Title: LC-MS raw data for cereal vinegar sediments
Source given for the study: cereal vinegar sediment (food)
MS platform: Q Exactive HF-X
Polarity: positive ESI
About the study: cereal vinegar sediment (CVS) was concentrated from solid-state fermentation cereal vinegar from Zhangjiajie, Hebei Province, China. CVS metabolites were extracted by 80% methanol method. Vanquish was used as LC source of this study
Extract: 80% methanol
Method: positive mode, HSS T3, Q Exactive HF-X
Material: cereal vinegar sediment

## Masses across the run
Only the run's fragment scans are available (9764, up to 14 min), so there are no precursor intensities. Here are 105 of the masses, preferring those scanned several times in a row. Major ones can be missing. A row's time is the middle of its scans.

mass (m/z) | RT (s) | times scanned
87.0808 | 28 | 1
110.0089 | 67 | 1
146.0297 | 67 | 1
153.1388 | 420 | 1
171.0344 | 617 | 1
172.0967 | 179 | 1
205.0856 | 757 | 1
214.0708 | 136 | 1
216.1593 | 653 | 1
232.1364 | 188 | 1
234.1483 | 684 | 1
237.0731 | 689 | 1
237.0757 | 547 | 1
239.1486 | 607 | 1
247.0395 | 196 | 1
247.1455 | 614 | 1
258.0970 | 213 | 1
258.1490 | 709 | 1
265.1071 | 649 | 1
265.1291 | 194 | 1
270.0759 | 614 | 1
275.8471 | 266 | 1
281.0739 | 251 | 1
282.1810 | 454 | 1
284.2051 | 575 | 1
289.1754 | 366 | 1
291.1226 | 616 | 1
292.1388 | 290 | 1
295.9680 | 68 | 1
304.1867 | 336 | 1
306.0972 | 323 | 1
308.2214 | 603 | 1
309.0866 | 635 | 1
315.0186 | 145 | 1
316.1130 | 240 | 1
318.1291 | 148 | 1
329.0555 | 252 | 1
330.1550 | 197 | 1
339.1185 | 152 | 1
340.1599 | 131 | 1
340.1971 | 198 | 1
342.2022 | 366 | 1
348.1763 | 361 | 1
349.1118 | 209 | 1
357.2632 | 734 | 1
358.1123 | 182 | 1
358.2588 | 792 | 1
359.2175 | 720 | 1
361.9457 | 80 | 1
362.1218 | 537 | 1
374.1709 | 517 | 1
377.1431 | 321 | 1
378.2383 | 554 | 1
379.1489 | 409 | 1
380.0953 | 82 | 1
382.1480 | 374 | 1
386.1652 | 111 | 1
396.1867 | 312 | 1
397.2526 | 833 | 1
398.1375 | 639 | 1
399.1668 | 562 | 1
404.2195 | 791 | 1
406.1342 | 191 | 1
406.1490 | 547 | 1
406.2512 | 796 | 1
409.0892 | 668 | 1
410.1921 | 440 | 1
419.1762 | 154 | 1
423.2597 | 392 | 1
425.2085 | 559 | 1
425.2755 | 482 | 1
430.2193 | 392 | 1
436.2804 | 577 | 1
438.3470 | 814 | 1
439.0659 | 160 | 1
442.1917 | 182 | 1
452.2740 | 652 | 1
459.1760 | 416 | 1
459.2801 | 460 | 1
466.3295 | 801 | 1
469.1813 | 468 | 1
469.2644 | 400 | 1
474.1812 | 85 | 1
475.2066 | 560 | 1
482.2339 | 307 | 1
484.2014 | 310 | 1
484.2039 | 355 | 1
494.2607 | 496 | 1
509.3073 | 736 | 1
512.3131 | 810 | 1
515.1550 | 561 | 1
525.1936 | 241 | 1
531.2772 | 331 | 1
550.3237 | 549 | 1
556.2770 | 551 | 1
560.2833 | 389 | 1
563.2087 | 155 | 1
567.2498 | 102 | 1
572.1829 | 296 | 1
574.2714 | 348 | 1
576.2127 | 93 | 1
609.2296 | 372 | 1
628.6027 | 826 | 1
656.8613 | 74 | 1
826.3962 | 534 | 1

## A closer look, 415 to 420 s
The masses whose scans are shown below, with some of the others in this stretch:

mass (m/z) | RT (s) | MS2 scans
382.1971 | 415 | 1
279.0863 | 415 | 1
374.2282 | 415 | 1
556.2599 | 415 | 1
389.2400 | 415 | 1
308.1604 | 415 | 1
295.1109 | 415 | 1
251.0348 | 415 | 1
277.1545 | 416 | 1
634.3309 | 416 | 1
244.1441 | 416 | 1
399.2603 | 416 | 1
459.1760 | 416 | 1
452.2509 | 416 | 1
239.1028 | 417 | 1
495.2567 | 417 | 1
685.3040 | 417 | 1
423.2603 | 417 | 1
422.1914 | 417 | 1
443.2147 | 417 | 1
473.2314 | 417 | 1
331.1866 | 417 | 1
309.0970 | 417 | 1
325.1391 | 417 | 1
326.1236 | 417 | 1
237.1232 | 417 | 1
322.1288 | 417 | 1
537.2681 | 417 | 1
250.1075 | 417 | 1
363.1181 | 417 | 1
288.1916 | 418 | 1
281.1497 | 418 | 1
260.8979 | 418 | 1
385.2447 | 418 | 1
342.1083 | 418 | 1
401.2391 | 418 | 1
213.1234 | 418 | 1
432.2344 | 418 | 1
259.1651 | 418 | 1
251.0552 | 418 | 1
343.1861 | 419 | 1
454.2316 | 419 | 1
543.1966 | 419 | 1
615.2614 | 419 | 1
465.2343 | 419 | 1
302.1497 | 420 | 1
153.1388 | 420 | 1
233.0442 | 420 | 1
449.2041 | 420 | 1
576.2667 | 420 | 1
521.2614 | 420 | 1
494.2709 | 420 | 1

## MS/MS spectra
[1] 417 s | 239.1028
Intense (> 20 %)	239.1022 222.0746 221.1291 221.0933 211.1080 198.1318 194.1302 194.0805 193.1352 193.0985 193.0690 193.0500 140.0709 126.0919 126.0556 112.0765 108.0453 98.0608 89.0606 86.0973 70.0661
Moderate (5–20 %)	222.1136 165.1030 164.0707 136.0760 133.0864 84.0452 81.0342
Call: Composition C11H15N2O4+; not identified further.
Peak formulas, by exact mass:
70.0661: C4H8N+
81.0342: C5H5O+
84.0452: C4H6NO+
86.0973: C5H12N+
89.0606: C4H9O2+
98.0608: C5H8NO+
108.0453: C6H6NO+
112.0765: C6H10NO+
126.0556: C6H8NO2+
126.0919: C7H12NO+
136.0760: C8H10NO+
140.0709: C7H10NO2+ loss of C4H5NO2
164.0707: C9H10NO2+ loss of C2H5NO2
165.1030: C9H13N2O+ loss of C2H2O3
193.0500: C10H9O4+ loss of CH6N2
193.0985: C10H13N2O2+ loss of CH2O2
211.1080: C10H15N2O3+ loss of CO
221.0933: C11H13N2O3+ loss of H2O
239.1022: C11H15N2O4+ precursor

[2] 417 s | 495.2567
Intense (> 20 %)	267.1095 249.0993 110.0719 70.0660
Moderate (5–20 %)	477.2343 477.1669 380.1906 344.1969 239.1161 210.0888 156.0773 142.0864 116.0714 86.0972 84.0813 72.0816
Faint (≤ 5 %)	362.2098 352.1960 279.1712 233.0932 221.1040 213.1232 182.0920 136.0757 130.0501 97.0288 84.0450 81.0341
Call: Best ion formula, uncertain: C22H35N6O7+.
Peak formulas, by exact mass:
70.0660: C4H8N+
72.0816: C4H10N+
81.0341: C5H5O+
84.0450: C4H6NO+
84.0813: C5H10N+
86.0972: C5H12N+
97.0288: C5H5O2+
110.0719: C5H8N3+
116.0714: C5H10NO2+
142.0864: C7H12NO2+
156.0773: C6H10N3O2+
210.0888: C9H12N3O3+
233.0932: C12H13N2O3+
249.0993: C11H13N4O3+
267.1095: C11H15N4O4+

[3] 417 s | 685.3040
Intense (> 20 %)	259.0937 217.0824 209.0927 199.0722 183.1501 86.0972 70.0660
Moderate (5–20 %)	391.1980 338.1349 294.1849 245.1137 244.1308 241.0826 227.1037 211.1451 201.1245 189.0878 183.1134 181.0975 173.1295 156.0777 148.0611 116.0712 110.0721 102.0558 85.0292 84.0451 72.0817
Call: Fragments with one fitting formula: 173.1295 C8H17N2O2+, 156.0777 C6H10N3O2+, 148.0611 C5H10NO4+, 116.0712 C5H10NO2+, 110.0721 C5H8N3+, 102.0558 C4H8NO2+, 86.0972 C5H12N+, 85.0292 C4H5O2+, 84.0451 C4H6NO+, 72.0817 C4H10N+, 70.0660 C4H8N+.

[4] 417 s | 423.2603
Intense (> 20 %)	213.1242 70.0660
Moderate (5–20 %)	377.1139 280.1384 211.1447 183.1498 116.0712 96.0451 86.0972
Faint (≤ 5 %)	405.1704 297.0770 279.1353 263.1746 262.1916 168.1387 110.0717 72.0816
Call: Likely formula C21H34N4O5 ([M+H]+, ion C21H35N4O5+).
Peak formulas, by exact mass:
70.0660: C4H8N+
72.0816: C4H10N+
86.0972: C5H12N+
96.0451: C5H6NO+
116.0712: C5H10NO2+
168.1387: C10H18NO+
183.1498: C10H19N2O+
211.1447: C11H19N2O2+
213.1242: C10H17N2O3+
262.1916: C15H24N3O+
279.1353: C14H19N2O4+

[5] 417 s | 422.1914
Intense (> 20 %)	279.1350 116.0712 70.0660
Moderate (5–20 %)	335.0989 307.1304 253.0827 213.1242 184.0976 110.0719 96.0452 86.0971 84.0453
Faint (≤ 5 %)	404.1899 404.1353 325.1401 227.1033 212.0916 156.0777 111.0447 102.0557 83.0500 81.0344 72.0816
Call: Ranked ion formulas (unconfirmed): C20H28N3O7+, score 0.54. Top candidate: [M+H]+ of C20H27N3O7. Under C20H28N3O7+: assigned ions: 307.1304 C15H19N2O5+, 279.1350 C14H19N2O4+, 253.0827 C11H13N2O5+, 227.1033 C10H15N2O4+, 213.1242 C10H17N2O3+, 184.0976 C9H14NO3+, 116.0712 C5H10NO2+, 110.0719 C5H8N3+, 102.0557 C4H8NO2+, 96.0452 C5H6NO+, 86.0971 C5H12N+, 84.0453 C4H6NO+, 81.0344 C5H5O+, 72.0816 C4H10N+, 70.0660 C4H8N+.

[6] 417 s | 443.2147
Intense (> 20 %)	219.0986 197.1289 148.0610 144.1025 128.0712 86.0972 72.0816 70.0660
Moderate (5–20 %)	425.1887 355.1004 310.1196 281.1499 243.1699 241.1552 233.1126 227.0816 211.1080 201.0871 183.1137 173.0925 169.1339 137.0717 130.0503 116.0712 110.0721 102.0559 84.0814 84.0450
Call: Fragments with one fitting formula: 173.0925 C7H13N2O3+, 148.0610 C5H10NO4+, 144.1025 C7H14NO2+, 137.0717 C7H9N2O+, 130.0503 C5H8NO3+, 128.0712 C6H10NO2+, 116.0712 C5H10NO2+, 110.0721 C5H8N3+, 102.0559 C4H8NO2+, 86.0972 C5H12N+, 84.0814 C5H10N+, 84.0450 C4H6NO+, 72.0816 C4H10N+, 70.0660 C4H8N+.

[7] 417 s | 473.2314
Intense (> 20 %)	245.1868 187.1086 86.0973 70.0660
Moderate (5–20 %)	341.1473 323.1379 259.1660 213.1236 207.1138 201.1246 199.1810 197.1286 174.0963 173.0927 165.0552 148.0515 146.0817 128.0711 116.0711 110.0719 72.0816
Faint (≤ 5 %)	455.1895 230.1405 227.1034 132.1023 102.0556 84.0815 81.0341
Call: Fragments with one fitting formula: 173.0927 C7H13N2O3+, 146.0817 C6H12NO3+, 128.0711 C6H10NO2+, 116.0711 C5H10NO2+, 110.0719 C5H8N3+, 86.0973 C5H12N+, 72.0816 C4H10N+, 70.0660 C4H8N+. Ranked ion formulas (unconfirmed): C22H37N2O7S+, score 0.23.

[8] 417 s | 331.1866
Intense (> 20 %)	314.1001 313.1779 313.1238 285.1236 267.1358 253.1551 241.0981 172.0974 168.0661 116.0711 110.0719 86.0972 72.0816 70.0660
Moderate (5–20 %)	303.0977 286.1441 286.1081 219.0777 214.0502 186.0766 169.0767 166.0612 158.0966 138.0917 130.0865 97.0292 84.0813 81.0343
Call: Losses from the precursor: H2O to 313.1779. Fragments with one fitting formula: 172.0974 C8H14NO3+, 168.0661 C8H10NO3+, 138.0917 C8H12NO+, 130.0865 C6H12NO2+, 116.0711 C5H10NO2+, 110.0719 C5H8N3+, 97.0292 C5H5O2+, 86.0972 C5H12N+, 84.0813 C5H10N+, 81.0343 C5H5O+, 72.0816 C4H10N+, 70.0660 C4H8N+.

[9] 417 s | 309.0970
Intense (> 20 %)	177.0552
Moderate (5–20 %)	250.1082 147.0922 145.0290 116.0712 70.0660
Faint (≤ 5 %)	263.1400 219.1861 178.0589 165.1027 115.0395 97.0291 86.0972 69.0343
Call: Best ion formula, uncertain: C15H17O7+.
Peak formulas, by exact mass:
69.0343: C4H5O+
97.0291: C5H5O2+
145.0290: C9H5O2+
177.0552: C10H9O3+
Candidates for C15H18O8 [M+H-H2O]+, with the chance of each:
COc1cc(C=CC(=O)OC2OC(CO)C(O)C2O)ccc1O 0.05
COc1cc(C=CC(=O)O)ccc1OC1OC(CO)C(O)C1O (in silico) 0.04
5-O-(trans-feruloyl)-arabinofuranose, COc1cc(C=CC(=O)OCC2OC(O)C(O)C2O)ccc1O 0.04
other 0.87

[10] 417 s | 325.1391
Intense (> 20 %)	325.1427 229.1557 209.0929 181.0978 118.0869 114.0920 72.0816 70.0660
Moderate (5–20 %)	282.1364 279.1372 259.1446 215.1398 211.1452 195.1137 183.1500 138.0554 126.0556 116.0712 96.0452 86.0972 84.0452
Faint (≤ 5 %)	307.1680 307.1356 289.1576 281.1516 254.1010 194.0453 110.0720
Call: Best ion formula, uncertain: C15H21N2O6+. Possibly formed in the source.
Peak formulas, by exact mass:
70.0660: C4H8N+
72.0816: C4H10N+
84.0452: C4H6NO+
86.0972: C5H12N+
96.0452: C5H6NO+
114.0920: C6H12NO+
116.0712: C5H10NO2+
118.0869: C5H12NO2+
126.0556: C6H8NO2+
138.0554: C7H8NO2+
181.0978: C9H13N2O2+
194.0453: C9H8NO4+
195.1137: C10H15N2O2+
209.0929: C10H13N2O3+
211.1452: C11H19N2O2+
281.1516: C14H21N2O4+ loss of CO2
325.1427: C15H21N2O6+ precursor

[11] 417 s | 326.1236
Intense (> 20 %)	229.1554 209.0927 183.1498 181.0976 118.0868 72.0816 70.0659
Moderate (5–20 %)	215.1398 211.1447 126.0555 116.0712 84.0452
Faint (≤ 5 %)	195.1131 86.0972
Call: Composition C15H20NO7+; not identified further. This scan alone may not settle the call. Some main peaks are unassigned, so the spectrum may be mixed.

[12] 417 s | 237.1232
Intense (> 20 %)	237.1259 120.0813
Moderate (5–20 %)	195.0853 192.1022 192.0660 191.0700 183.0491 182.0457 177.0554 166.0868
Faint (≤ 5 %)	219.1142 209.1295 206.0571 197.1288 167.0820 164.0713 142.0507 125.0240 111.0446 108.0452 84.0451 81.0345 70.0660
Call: Composition C12H17N2O3+; not identified further.
Peak formulas, by exact mass:
120.0813: C8H10N+
125.0240: C6H5O3+
142.0507: C6H8NO3+ loss of C6H9N
166.0868: C9H12NO2+ loss of C3H5NO
167.0820: C8H11N2O2+ loss of C4H6O
177.0554: C10H9O3+ loss of C2H8N2
192.0660: C10H10NO3+ loss of C2H7N
192.1022: C11H14NO2+ loss of CH3NO
209.1295: C11H17N2O2+ loss of CO
237.1259: C12H17N2O3+ precursor

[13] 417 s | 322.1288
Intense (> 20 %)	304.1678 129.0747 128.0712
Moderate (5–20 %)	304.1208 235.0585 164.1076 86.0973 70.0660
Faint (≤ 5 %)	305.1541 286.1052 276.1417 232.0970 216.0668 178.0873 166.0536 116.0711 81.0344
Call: Best ion formula, uncertain: C16H20NO6+. This scan alone may not settle the call.
Peak formulas, by exact mass:
70.0660: C4H8N+
86.0973: C5H12N+
128.0712: C6H10NO2+
164.1076: C10H14NO+

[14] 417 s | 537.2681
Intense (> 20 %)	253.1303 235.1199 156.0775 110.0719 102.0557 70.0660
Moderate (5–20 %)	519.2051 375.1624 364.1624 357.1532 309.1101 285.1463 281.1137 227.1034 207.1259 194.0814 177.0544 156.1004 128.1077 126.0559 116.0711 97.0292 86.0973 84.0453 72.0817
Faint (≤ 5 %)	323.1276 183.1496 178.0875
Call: Fragments with one fitting formula: 156.0775 C6H10N3O2+, 128.1077 C7H14NO+, 126.0559 C6H8NO2+, 116.0711 C5H10NO2+, 110.0719 C5H8N3+, 102.0557 C4H8NO2+, 97.0292 C5H5O2+, 86.0973 C5H12N+, 84.0453 C4H6NO+, 70.0660 C4H8N+.

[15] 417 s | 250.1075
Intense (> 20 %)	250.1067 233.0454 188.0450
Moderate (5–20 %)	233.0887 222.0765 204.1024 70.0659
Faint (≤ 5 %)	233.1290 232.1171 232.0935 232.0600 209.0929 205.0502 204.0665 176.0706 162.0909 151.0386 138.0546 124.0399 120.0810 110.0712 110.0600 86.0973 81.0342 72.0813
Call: Losses from the precursor: C2H4 to 222.0765, CH2O2 to 204.1024. Fragments with one fitting formula: 124.0399 C6H6NO2+, 86.0973 C5H12N+, 81.0342 C5H5O+, 70.0659 C4H8N+.

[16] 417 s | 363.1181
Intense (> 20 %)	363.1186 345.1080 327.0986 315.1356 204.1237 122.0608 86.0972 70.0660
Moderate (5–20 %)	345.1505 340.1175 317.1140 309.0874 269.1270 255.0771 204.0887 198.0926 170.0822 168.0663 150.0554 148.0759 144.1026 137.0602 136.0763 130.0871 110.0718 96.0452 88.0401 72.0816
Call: Losses from the precursor: 2 H2O to 327.0986. Fragments with one fitting formula: 170.0822 C8H12NO3+, 168.0663 C8H10NO3+, 144.1026 C7H14NO2+, 136.0763 C8H10NO+, 130.0871 C6H12NO2+, 122.0608 C7H8NO+, 110.0718 C5H8N3+, 96.0452 C5H6NO+, 88.0401 C3H6NO2+, 86.0972 C5H12N+, 72.0816 C4H10N+, 70.0660 C4H8N+.

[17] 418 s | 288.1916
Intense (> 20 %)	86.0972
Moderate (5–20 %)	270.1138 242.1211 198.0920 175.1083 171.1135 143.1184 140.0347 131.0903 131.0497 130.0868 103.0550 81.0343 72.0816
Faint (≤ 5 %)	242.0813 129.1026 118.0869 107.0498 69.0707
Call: Tentatively Ile-Gly-Val, CCC(C)C(N)C(=O)NCC(=O)NC(C(=O)O)C(C)C or a related isomer (C13H25N3O4, [M+H]+).
Peak formulas, by exact mass:
72.0816: C4H10N+
81.0343: C5H5O+
86.0972: C5H12N+
103.0550: C8H7+
107.0498: C7H7O+
118.0869: C5H12NO2+
129.1026: C6H13N2O+
130.0868: C6H12NO2+
131.0497: C9H7O+
140.0347: C6H6NO3+
143.1184: C7H15N2O+
171.1135: C8H15N2O2+
175.1083: C7H15N2O3+

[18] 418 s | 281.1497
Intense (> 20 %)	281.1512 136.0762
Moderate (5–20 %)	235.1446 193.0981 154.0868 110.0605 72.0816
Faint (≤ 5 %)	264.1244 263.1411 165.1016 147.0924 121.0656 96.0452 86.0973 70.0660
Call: Level 3: C14H20N2O4 | [M+H]+ | Tyrosyl-Valine or isomer | CC(C)C(NC(=O)C(N)Cc1ccc(O)cc1)C(=O)O.
Peak formulas, by exact mass:
70.0660: C4H8N+
72.0816: C4H10N+
86.0973: C5H12N+
121.0656: C8H9O+
136.0762: C8H10NO+
235.1446: C13H19N2O2+ loss of CH2O2
264.1244: C14H18NO4+ loss of NH3
281.1512: C14H21N2O4+ precursor

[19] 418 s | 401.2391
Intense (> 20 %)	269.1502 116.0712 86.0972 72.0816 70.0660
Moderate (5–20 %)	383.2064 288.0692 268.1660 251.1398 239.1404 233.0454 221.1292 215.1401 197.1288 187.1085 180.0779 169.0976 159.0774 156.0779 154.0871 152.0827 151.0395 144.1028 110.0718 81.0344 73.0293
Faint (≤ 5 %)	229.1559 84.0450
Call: Likely formula C18H32N4O6 ([M+H]+, ion C18H33N4O6+).
Peak formulas, by exact mass:
70.0660: C4H8N+
72.0816: C4H10N+
73.0293: C3H5O2+
81.0344: C5H5O+
84.0450: C4H6NO+
86.0972: C5H12N+
110.0718: C5H8N3+
116.0712: C5H10NO2+
144.1028: C7H14NO2+
151.0395: C8H7O3+
152.0827: C7H10N3O+
154.0871: C8H12NO2+
156.0779: C6H10N3O2+
159.0774: C6H11N2O3+
169.0976: C8H13N2O2+
180.0779: C8H10N3O2+
187.1085: C8H15N2O3+
197.1288: C10H17N2O2+
215.1401: C10H19N2O3+
221.1292: C12H17N2O2+
229.1559: C11H21N2O3+
239.1404: C12H19N2O3+
251.1398: C13H19N2O3+
268.1660: C13H22N3O3+
269.1502: C13H21N2O4+

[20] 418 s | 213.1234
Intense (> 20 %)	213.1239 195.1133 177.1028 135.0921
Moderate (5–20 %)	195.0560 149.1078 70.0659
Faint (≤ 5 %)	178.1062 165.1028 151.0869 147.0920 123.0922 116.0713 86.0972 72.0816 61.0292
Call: Composition C10H17N2O3+; not identified further.
Peak formulas, by exact mass:
61.0292: C2H5O2+
70.0659: C4H8N+
72.0816: C4H10N+
86.0972: C5H12N+
116.0713: C5H10NO2+ loss of C5H7NO
123.0922: C7H11N2+ loss of C3H6O3
135.0921: C8H11N2+ loss of C2H6O3
147.0920: C9H11N2+
149.1078: C9H13N2+ loss of CH2O2 + H2O
151.0869: C8H11N2O+ loss of C2H6O2
165.1028: C9H13N2O+ loss of CH4O2
177.1028: C10H13N2O+ loss of 2 H2O
195.1133: C10H15N2O2+ loss of H2O
213.1239: C10H17N2O3+ precursor

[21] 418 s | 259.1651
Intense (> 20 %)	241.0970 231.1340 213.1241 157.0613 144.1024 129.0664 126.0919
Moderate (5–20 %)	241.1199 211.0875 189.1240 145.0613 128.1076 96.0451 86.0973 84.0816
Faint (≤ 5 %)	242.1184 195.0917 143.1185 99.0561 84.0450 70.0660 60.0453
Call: Likely formula C12H22N2O4 ([M+H]+, ion C12H23N2O4+).
Peak formulas, by exact mass:
60.0453: C2H6NO+
84.0816: C5H10N+
86.0973: C5H12N+
96.0451: C5H6NO+
99.0561: C4H7N2O+
126.0919: C7H12NO+
128.1076: C7H14NO+
129.0664: C5H9N2O2+
144.1024: C7H14NO2+
145.0613: C5H9N2O3+
157.0613: C6H9N2O3+
189.1240: C8H17N2O3+ loss of C4H6O
213.1241: C10H17N2O3+ loss of C2H6O
231.1340: C10H19N2O4+ loss of C2H4

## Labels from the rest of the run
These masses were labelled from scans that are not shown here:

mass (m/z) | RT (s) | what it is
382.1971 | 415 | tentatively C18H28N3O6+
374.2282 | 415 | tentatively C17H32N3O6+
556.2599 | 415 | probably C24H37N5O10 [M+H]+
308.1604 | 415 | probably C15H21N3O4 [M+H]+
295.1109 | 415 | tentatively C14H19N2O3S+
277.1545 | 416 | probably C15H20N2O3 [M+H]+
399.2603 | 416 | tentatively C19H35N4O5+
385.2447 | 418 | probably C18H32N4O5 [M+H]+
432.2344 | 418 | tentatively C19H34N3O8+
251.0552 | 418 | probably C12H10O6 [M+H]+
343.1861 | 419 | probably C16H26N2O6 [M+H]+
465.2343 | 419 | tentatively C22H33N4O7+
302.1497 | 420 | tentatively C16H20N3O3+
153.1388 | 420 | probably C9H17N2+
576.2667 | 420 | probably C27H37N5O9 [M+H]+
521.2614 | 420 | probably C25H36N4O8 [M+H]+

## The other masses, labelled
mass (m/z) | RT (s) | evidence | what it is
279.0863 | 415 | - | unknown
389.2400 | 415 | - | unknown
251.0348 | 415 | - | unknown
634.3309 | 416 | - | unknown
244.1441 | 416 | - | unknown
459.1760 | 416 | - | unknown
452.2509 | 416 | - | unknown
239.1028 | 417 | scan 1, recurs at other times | C11H15N2O4+ (perhaps background, or a peak's tail)
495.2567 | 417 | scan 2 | tentatively C22H35N6O7+
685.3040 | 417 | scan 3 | unknown
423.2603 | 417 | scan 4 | probably C21H34N4O5 [M+H]+
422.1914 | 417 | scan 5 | unknown
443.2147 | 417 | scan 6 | unknown
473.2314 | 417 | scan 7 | unknown
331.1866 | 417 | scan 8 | unknown
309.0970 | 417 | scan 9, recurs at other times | tentatively C15H17O7+ (perhaps background, or a peak's tail)
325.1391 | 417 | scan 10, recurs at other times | tentatively C15H21N2O6+ (perhaps background, or a peak's tail)
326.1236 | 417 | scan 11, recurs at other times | probably C15H20NO7+ (the spectrum may be mixed) (perhaps background, or a peak's tail)
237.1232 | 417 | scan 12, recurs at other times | C12H17N2O3+ (perhaps background, or a peak's tail)
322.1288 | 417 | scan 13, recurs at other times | tentatively C16H20NO6+ (perhaps background, or a peak's tail)
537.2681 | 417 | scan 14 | unknown
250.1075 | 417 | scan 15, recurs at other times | unknown (perhaps background, or a peak's tail)
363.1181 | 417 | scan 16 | unknown
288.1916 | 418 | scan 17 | tentatively Ile-Gly-Val or an isomer, C13H25N3O4 [M+H]+
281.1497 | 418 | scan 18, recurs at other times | tentatively Tyrosyl-Valine or an isomer, C14H20N2O4 [M+H]+ (perhaps background, or a peak's tail)
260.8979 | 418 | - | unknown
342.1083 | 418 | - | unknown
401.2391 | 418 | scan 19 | probably C18H32N4O6 [M+H]+
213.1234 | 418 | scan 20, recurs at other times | C10H17N2O3+ (perhaps background, or a peak's tail)
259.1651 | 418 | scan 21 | probably C12H22N2O4 [M+H]+
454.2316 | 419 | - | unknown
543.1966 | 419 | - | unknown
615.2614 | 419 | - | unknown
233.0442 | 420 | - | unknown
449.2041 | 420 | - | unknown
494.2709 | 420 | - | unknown